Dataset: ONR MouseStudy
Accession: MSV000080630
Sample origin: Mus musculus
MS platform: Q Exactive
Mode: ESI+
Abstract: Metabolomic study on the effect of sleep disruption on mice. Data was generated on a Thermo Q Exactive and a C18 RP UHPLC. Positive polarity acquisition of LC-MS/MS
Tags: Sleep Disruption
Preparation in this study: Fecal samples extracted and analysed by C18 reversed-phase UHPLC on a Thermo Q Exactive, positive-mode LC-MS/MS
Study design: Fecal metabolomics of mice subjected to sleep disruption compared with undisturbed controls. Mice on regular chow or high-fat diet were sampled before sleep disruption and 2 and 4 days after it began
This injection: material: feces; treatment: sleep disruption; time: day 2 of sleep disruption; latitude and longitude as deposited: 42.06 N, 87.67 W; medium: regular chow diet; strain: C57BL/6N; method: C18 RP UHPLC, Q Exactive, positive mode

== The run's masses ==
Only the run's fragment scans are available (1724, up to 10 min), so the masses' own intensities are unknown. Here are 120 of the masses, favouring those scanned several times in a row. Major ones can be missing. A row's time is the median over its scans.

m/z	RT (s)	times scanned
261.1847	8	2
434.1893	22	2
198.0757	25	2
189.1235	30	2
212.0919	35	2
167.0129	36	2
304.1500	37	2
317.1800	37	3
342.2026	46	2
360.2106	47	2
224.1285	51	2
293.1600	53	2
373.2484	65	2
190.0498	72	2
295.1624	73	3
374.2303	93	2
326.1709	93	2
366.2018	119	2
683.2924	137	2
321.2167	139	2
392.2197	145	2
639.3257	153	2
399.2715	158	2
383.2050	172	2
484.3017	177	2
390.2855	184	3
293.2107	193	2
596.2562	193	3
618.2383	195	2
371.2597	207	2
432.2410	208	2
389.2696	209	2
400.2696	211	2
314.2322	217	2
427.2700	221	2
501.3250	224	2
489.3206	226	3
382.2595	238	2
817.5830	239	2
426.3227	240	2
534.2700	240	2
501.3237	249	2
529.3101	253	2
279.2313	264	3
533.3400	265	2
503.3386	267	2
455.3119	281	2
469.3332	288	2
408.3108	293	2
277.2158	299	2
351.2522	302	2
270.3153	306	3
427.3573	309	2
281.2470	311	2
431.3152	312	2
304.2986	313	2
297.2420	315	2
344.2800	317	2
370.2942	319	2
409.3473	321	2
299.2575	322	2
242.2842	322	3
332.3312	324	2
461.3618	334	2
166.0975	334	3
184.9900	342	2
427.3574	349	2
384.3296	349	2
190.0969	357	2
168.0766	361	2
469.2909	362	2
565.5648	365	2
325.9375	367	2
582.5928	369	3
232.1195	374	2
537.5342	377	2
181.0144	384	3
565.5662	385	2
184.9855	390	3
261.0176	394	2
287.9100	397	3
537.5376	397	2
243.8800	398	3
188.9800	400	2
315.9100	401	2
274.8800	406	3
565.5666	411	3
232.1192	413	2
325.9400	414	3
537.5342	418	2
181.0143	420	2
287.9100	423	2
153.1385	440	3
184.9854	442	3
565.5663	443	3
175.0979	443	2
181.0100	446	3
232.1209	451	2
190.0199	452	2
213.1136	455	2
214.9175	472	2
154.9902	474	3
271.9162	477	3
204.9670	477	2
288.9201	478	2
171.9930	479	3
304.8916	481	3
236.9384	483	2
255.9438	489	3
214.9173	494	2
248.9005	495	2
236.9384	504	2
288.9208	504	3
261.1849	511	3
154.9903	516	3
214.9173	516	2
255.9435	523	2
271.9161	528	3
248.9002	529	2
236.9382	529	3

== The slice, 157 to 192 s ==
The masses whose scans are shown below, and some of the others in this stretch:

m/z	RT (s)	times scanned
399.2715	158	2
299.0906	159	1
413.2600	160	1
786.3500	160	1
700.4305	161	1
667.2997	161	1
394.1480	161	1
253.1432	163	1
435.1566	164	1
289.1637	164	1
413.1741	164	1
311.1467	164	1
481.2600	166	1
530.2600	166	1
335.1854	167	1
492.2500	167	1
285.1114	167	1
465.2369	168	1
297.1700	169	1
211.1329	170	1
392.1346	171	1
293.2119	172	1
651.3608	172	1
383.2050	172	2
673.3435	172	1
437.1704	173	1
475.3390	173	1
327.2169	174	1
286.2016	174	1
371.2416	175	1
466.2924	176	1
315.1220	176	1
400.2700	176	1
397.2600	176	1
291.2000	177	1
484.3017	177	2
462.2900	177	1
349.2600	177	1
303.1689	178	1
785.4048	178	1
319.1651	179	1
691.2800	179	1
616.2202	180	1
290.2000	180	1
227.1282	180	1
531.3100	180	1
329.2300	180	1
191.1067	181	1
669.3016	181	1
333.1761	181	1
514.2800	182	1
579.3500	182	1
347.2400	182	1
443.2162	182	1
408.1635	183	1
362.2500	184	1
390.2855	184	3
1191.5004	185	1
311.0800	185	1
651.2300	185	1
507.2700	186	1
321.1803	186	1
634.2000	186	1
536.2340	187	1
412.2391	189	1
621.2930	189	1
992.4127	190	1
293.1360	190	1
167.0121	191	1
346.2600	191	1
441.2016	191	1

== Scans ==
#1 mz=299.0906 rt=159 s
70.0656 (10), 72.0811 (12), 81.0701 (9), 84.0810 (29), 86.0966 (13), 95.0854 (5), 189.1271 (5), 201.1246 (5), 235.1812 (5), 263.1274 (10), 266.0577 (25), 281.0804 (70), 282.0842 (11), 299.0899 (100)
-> Tentative formulas, best first: C12H16ClN4O3+ 0.22. Losses from the precursor: H2O to 281.0804. Fragments with one fitting formula: 95.0854 C7H11+, 86.0966 C5H12N+, 84.0810 C5H10N+, 81.0701 C6H9+, 72.0811 C4H10N+, 70.0656 C4H8N+.

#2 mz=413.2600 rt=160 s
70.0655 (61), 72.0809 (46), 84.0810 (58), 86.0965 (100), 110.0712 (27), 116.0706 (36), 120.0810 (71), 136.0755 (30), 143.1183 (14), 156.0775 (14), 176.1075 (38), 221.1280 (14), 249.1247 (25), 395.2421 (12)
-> Fragments with one fitting formula: 143.1183 C7H15N2O+, 120.0810 C8H10N+, 116.0706 C5H10NO2+, 110.0712 C5H8N3+, 86.0965 C5H12N+, 84.0810 C5H10N+, 72.0809 C4H10N+, 70.0655 C4H8N+.

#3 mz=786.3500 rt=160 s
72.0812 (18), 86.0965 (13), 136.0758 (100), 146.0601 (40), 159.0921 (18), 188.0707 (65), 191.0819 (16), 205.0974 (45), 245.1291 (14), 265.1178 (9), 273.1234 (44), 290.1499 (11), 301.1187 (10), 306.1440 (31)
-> Fragments with one fitting formula: 159.0921 C10H11N2+, 86.0965 C5H12N+, 72.0812 C4H10N+.

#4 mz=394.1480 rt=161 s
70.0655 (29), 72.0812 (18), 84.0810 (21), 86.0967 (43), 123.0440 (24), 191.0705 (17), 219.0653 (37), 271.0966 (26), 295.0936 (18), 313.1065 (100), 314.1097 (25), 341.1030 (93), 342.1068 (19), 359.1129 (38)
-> Ion formula C19H24NO8+; adduct and structure open.
Peak assignments:
- 359.1129 C19H19O7+ (H2O + NH3 lost)
- 341.1030 C19H17O6+ (2 H2O + NH3 lost)
- 313.1065 C18H17O5+
- 271.0966 C16H15O4+
- 219.0653 C12H11O4+
- 191.0705 C11H11O3+
- 123.0440 C7H7O2+

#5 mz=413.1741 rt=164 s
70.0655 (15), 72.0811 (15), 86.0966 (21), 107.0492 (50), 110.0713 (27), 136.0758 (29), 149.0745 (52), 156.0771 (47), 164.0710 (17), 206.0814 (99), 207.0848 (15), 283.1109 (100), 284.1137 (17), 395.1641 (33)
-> C19H29N2O6S+; most likely C19H28N2O6S as [M+H]+. No structure assigned.
Peak assignments:
- 395.1641 C19H27N2O5S+ (H2O lost)
- 283.1109 C13H19N2O3S+
- 206.0814 C11H12NO3+
- 164.0710 C9H10NO2+
- 149.0745 C5H13N2OS+
- 136.0758 C8H10NO+
- 107.0492 C7H7O+
- 86.0966 C5H12N+
- 72.0811 C4H10N+
- 70.0655 C4H8N+
Structure candidates for C19H28N2O6S [M+H]+, most likely first:
- 0.17 CC(C)(CO)C(O)C(=O)NCCC(=O)NCCSC(=O)Cc1ccc(O)cc1 (in silico)
- 0.83 other

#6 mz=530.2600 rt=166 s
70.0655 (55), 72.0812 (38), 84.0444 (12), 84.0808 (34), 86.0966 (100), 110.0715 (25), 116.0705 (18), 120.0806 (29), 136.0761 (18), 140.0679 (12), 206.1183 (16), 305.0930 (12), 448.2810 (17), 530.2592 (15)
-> Fragments with one fitting formula: 136.0761 C8H10NO+, 120.0806 C8H10N+, 116.0705 C5H10NO2+, 86.0966 C5H12N+, 84.0808 C5H10N+, 84.0444 C4H6NO+, 72.0812 C4H10N+, 70.0655 C4H8N+.

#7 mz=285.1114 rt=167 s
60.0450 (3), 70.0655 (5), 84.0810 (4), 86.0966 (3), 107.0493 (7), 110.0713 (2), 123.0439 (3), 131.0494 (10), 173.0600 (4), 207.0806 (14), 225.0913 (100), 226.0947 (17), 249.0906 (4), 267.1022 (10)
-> C17H17O4+; most likely C17H16O4 as [M+H]+. No structure assigned.
Peak assignments:
- 267.1022 C17H15O3+ (H2O lost)
- 225.0913 C15H13O2+ (C2H4O2 lost)
- 207.0806 C15H11O+ (C2H6O3 lost)
- 173.0600 C11H9O2+
- 131.0494 C9H7O+
- 107.0493 C7H7O+

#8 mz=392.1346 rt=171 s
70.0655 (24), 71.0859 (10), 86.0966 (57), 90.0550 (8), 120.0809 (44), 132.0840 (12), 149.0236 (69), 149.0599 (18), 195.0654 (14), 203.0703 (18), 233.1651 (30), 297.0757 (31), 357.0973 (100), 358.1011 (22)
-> Ion formula C19H22NO8+; adduct and structure open.
Peak assignments:
- 357.0973 C19H17O7+ (H2O + NH3 lost)
- 297.0757 C17H13O5+
- 203.0703 C12H11O3+
- 195.0654 C10H11O4+
- 149.0599 C9H9O2+
- 149.0236 C8H5O3+
- 71.0859 C5H11+

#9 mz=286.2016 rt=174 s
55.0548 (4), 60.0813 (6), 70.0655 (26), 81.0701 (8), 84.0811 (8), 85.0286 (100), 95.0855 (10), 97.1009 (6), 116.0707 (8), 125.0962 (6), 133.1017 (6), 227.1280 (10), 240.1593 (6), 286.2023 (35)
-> Lipid: CAR 8:1 (C15H27NO4, [M+H]+). Double-bond position and branching are not determined.
Peak assignments:
- 286.2023 C15H28NO4+ (precursor)
- 240.1593 C13H22NO3+ (C2H6O lost)
- 227.1280 C12H19O4+ (C3H9N lost)
- 133.1017 C10H13+
- 125.0962 C8H13O+
- 116.0707 C5H10NO2+
- 97.1009 C7H13+
- 95.0855 C7H11+
- 85.0286 C4H5O2+
- 84.0811 C5H10N+
- 81.0701 C6H9+
- 70.0655 C4H8N+
- 60.0813 C3H10N+

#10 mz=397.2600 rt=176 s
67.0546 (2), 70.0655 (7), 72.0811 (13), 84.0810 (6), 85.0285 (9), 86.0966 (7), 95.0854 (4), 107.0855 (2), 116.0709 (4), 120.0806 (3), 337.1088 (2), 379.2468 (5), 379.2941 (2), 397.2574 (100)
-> Tentative formulas, best first: C23H33N4O2+ 0.42. Fragments with one fitting formula: 120.0806 C8H10N+, 116.0709 C5H10NO2+, 107.0855 C8H11+, 95.0854 C7H11+, 86.0966 C5H12N+, 85.0285 C4H5O2+, 84.0810 C5H10N+, 72.0811 C4H10N+, 70.0655 C4H8N+, 67.0546 C5H7+.

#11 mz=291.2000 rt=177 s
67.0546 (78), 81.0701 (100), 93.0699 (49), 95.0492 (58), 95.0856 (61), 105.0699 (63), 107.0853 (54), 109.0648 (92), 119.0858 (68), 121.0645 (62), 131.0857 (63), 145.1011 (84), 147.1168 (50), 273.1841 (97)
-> Fragments with one fitting formula: 81.0701 C6H9+, 67.0546 C5H7+.

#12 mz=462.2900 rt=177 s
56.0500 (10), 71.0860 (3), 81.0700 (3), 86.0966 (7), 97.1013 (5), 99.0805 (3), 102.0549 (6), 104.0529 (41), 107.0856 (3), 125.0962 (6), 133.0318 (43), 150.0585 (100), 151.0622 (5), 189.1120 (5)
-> Tentative composition C23H44NO6S+.
Peak assignments:
- 189.1120 C9H17O4+
- 150.0585 C5H12NO2S+
- 133.0318 C5H9O2S+
- 125.0962 C8H13O+
- 104.0529 C4H10NS+
- 102.0549 C4H8NO2+
- 97.1013 C7H13+
- 86.0966 C5H12N+
- 56.0500 C3H6N+

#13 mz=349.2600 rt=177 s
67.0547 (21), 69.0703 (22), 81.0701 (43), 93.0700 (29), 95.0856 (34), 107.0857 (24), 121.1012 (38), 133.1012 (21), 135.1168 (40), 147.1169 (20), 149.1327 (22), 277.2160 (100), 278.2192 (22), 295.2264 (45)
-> Tentative formulas, best first: C19H33N4O2+ 0.25. Fragments with one fitting formula: 149.1327 C11H17+, 147.1169 C11H15+, 135.1168 C10H15+, 133.1012 C10H13+, 121.1012 C9H13+, 107.0857 C8H11+, 95.0856 C7H11+, 93.0700 C7H9+, 81.0701 C6H9+, 69.0703 C5H9+, 67.0547 C5H7+.

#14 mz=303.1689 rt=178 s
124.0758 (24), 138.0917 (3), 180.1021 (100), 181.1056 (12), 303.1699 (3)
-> Tentative composition C17H23N2O3+. May be an in-source fragment.
Peak assignments:
- 303.1699 C17H23N2O3+ (precursor)
- 180.1021 C10H14NO2+
- 124.0758 C7H10NO+

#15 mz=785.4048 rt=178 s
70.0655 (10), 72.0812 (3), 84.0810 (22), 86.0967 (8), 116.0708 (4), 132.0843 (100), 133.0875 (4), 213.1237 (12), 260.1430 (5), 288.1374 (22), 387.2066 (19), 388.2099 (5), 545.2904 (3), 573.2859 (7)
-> C38H57N8O8S+; most likely C38H56N8O8S as [M+H]+. No structure assigned.
Peak assignments:
- 132.0843 C6H14NS+
- 86.0967 C5H12N+
- 84.0810 C5H10N+
- 70.0655 C4H8N+
Structure candidates for C38H56N8O8S [M+H]+, most likely first:
- 0.10 CSCCC(C(=O)NC(CCC(N)=O)C(=O)NC(C(=O)NC(Cc1c[nH]c2ccccc12)C(=O)N1CCCC1C(=O)N1CCCC1C(=O)O)C(C)C)N(C)C (in silico)
- 0.90 other

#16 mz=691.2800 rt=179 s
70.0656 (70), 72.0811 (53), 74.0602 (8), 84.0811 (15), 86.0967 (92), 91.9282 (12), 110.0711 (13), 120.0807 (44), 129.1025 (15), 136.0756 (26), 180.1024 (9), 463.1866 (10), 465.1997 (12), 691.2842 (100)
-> Fragments with one fitting formula: 129.1025 C6H13N2O+, 120.0807 C8H10N+, 110.0711 C5H8N3+, 86.0967 C5H12N+, 84.0811 C5H10N+, 74.0602 C3H8NO+, 72.0811 C4H10N+, 70.0656 C4H8N+.

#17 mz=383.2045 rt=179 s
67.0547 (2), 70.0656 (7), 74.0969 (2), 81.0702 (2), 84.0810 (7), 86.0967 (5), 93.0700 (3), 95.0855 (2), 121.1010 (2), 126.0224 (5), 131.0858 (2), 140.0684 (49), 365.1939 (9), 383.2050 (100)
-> Losses from the precursor: H2O to 365.1939. Fragments with one fitting formula: 93.0700 C7H9+, 86.0967 C5H12N+, 84.0810 C5H10N+, 70.0656 C4H8N+.

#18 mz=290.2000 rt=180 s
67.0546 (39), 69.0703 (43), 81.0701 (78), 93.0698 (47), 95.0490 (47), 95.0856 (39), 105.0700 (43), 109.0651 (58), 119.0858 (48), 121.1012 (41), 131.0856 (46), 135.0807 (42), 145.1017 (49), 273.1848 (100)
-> Fragments with one fitting formula: 95.0856 C7H11+, 81.0701 C6H9+, 69.0703 C5H9+, 67.0546 C5H7+.

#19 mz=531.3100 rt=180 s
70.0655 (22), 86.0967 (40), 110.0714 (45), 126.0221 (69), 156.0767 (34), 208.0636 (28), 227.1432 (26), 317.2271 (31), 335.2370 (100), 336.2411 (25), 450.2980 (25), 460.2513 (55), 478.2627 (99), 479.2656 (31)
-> Tentatively 7-oxo-taurodeoxycholate, CC(CCC(=O)NCCS(=O)(=O)O)C1CCC2C3C(=O)CC4CC(O)CCC4(C)C3CC(O)C12C or a related isomer (C26H43NO7S, [M+NH4]+). Likely class: Steroids and steroid derivatives.
Peak assignments:
- 478.2627 C26H40NO5S+ (2 H2O + NH3 lost)
- 460.2513 C26H38NO4S+
- 450.2980 C26H42O6+•
- 227.1432 C16H19O+
- 208.0636 C7H14NO4S+
- 126.0221 C2H8NO3S+
- 86.0967 C5H12N+
- 70.0655 C4H8N+
Structure candidates for C26H43NO7S [M+NH4]+, most likely first:
- 0.39 7-oxo-taurodeoxycholate, CC(CCC(=O)NCCS(=O)(=O)O)C1CCC2C3C(=O)CC4CC(O)CCC4(C)C3CC(O)C12C
- 0.61 other

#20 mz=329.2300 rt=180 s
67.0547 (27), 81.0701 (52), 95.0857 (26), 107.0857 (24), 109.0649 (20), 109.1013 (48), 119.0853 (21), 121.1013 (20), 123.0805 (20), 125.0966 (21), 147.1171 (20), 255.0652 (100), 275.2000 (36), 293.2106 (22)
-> Losses from the precursor: 2 H2O to 293.2106, 3 H2O to 275.2000. Fragments with one fitting formula: 147.1171 C11H15+, 125.0966 C8H13O+, 121.1013 C9H13+, 119.0853 C9H11+, 109.1013 C8H13+, 107.0857 C8H11+, 95.0857 C7H11+, 81.0701 C6H9+, 67.0547 C5H7+.

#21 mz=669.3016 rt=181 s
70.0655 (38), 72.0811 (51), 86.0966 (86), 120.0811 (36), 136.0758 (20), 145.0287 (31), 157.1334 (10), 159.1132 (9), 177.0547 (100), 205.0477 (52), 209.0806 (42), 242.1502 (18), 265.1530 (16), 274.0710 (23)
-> Tentative composition C35H45N2O11+. This scan alone may not settle the call.
Peak assignments:
- 274.0710 C14H12NO5+
- 209.0806 C11H13O4+
- 177.0547 C10H9O3+
- 159.1132 C7H15N2O2+
- 157.1334 C8H17N2O+
- 145.0287 C9H5O2+
- 136.0758 C8H10NO+
- 120.0811 C8H10N+
- 86.0966 C5H12N+
- 72.0811 C4H10N+
- 70.0655 C4H8N+

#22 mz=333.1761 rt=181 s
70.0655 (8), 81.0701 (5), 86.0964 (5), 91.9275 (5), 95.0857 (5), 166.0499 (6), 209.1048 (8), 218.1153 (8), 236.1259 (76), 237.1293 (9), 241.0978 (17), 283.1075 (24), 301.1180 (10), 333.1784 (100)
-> C16H26N2NaO4+; most likely C16H26N2O4 as [M+Na]+. No structure assigned.
Peak assignments:
- 333.1784 C16H26N2NaO4+ (precursor)
- 236.1259 C11H19NNaO3+ (C5H7NO lost)
- 218.1153 C11H17NNaO2+
- 209.1048 C11H15NO3+•
- 166.0499 C8H8NO3+
- 95.0857 C7H11+
- 86.0964 C5H12N+
- 81.0701 C6H9+
- 70.0655 C4H8N+

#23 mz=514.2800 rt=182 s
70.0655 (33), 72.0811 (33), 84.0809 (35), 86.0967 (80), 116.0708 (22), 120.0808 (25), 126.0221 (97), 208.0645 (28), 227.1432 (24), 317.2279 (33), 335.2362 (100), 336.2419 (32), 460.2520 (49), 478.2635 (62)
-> Appears at about the same time as scan 19, and together they fit one molecule, C26H43NO7S, as [M+NH4]+ there and [M+H]+ here. The ion is then C26H44NO7S+.
Peak assignments:
- 478.2635 C26H40NO5S+ (2 H2O lost)
- 460.2520 C26H38NO4S+ (3 H2O lost)
- 335.2362 C24H31O+
- 317.2279 C24H29+
- 227.1432 C16H19O+
- 208.0645 C7H14NO4S+
- 126.0221 C2H8NO3S+
- 120.0808 C8H10N+
- 116.0708 C5H10NO2+
- 86.0967 C5H12N+
- 84.0809 C5H10N+
- 72.0811 C4H10N+
- 70.0655 C4H8N+
Structure candidates for C26H43NO7S [M+H]+, most likely first:
- 0.06 CC(CCC(=O)NCCS(=O)(=O)O)C1CCC2C3C(=O)C(O)C4CC(O)CCC4(C)C3CCC12C (in silico)
- 0.06 7-oxo-taurodeoxycholate, CC(CCC(=O)NCCS(=O)(=O)O)C1CCC2C3C(=O)CC4CC(O)CCC4(C)C3CC(O)C12C
- 0.88 other

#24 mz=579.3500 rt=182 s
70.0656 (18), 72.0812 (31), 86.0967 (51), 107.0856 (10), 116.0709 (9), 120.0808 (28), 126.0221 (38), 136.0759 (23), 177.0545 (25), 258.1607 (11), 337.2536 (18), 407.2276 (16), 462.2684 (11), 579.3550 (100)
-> Fragments with one fitting formula: 136.0759 C8H10NO+, 120.0808 C8H10N+, 116.0709 C5H10NO2+, 107.0856 C8H11+, 86.0967 C5H12N+, 72.0812 C4H10N+, 70.0656 C4H8N+.

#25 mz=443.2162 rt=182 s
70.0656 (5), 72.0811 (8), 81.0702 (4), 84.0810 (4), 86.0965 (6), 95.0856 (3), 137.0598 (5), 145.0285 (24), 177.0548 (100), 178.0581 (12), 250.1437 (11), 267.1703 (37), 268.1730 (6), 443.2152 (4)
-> Ion formula C24H31N2O6+; adduct and structure open. Likely class: Cinnamic acids and derivatives.
Peak assignments:
- 443.2152 C24H31N2O6+ (precursor)
- 267.1703 C14H23N2O3+
- 250.1437 C14H20NO3+
- 177.0548 C10H9O3+
- 145.0285 C9H5O2+
- 137.0598 C8H9O2+
- 86.0965 C5H12N+
- 81.0702 C6H9+
- 72.0811 C4H10N+
- 70.0656 C4H8N+

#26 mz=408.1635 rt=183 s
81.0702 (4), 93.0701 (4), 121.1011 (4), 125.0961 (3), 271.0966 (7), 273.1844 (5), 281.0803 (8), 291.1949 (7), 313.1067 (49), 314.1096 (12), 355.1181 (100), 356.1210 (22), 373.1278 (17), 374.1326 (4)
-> C20H26NO8+; most likely C20H22O8 as [M+NH4]+. No structure assigned.
Peak assignments:
- 373.1278 C20H21O7+ (H2O + NH3 lost)
- 355.1181 C20H19O6+ (2 H2O + NH3 lost)
- 313.1067 C18H17O5+
- 281.0803 C17H13O4+
- 273.1844 C18H25O2+
- 271.0966 C16H15O4+
- 121.1011 C9H13+
Structure candidates for C20H22O8 [M+NH4]+, most likely first:
- 0.43 COc1cc(CCC(=O)O)cc(-c2cc(CCC(=O)O)cc(OC)c2O)c1O
- 0.05 COc1ccc(-c2c(C(=O)O)cc(OC)c(OC)c2OC)c(CCC(=O)O)c1
- 0.52 other

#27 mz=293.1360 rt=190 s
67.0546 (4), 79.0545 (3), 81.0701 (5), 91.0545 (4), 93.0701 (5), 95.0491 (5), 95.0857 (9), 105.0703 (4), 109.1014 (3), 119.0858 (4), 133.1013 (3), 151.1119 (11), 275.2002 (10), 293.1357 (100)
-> C14H22NaO5+; most likely C14H22O5 as [M+Na]+. No structure assigned.
Peak assignments:
- 293.1357 C14H22NaO5+ (precursor)
- 151.1119 C10H15O+
- 133.1013 C10H13+
- 119.0858 C9H11+
- 109.1014 C8H13+
- 105.0703 C8H9+
- 95.0857 C7H11+
- 95.0491 C6H7O+
- 93.0701 C7H9+
- 91.0545 C7H7+
- 81.0701 C6H9+
- 79.0545 C6H7+
- 67.0546 C5H7+

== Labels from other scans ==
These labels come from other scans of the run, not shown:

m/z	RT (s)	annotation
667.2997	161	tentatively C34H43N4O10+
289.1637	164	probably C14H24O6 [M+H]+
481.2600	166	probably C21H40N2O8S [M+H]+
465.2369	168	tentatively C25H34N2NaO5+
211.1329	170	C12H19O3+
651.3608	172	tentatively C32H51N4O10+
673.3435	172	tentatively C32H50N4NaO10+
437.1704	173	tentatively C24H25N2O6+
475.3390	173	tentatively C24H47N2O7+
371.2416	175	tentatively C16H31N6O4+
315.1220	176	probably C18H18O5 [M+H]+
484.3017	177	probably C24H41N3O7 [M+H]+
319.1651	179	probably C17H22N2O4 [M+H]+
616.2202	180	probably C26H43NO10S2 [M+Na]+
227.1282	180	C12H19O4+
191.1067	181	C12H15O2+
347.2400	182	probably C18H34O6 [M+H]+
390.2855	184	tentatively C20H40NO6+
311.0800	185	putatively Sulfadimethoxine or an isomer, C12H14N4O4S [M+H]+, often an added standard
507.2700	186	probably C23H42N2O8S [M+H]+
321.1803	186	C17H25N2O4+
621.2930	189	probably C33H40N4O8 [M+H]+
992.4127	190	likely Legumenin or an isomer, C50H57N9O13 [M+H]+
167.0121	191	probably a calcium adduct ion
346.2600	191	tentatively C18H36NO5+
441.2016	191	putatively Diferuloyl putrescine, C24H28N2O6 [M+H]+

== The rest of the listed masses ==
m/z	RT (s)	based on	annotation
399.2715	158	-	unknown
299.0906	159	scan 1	unknown
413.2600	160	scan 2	unknown
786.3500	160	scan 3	unknown
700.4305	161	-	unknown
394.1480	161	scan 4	C19H24NO8+
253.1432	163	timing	probably [M+H-2H2O]+ of the molecule that gives 289.1637 (C14H24O6)
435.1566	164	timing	probably [M+Na]+ of the molecule that gives 413.1741 (C19H28N2O6S)
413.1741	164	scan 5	probably C19H28N2O6S [M+H]+
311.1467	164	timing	probably [M+Na]+ of the molecule that gives 289.1637 (C14H24O6)
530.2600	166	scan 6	unknown
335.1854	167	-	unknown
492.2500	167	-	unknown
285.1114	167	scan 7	probably C17H16O4 [M+H]+
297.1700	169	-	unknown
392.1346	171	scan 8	C19H22NO8+
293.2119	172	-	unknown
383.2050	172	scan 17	unknown
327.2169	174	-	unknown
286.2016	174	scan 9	CAR 8:1, C15H27NO4 [M+H]+
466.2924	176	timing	probably [M+H-H2O]+ of the molecule that gives 484.3017 (C24H41N3O7)
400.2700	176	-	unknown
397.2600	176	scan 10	unknown
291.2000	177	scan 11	unknown
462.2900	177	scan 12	tentatively C23H44NO6S+
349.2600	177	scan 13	unknown
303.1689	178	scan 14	tentatively C17H23N2O3+
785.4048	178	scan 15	probably C38H56N8O8S [M+H]+
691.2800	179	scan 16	unknown
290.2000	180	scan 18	unknown
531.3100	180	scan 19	tentatively 7-oxo-taurodeoxycholate or an isomer, C26H43NO7S [M+NH4]+
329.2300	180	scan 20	unknown
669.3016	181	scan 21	tentatively C35H45N2O11+
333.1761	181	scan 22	probably C16H26N2O4 [M+Na]+
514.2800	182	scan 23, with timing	probably [M+H]+ of the molecule that gives 531.3100 (tentatively 7-oxo-taurodeoxycholate or an isomer)
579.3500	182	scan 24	unknown
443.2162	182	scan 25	C24H31N2O6+
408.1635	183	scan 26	probably C20H22O8 [M+NH4]+
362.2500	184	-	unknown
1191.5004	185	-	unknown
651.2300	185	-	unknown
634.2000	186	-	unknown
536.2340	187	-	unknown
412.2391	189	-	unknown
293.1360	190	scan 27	probably C14H22O5 [M+Na]+

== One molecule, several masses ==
- At 164 s, 3 masses probably come from one molecule, C14H24O6: 289.1637 [M+H]+, 311.1467 [M+Na]+ and 253.1432 [M+H-2H2O]+.
- At 164 s, 2 masses probably come from one molecule, C19H28N2O6S: 413.1741 [M+H]+ and 435.1566 [M+Na]+.
- At 177 s, 2 masses probably come from one molecule, C24H41N3O7: 484.3017 [M+H]+ and 466.2924 [M+H-H2O]+.
- At 180 s, 2 masses probably come from one molecule, tentatively 7-oxo-taurodeoxycholate or an isomer (C26H43NO7S): 531.3100 [M+NH4]+ and 514.2800 [M+H]+.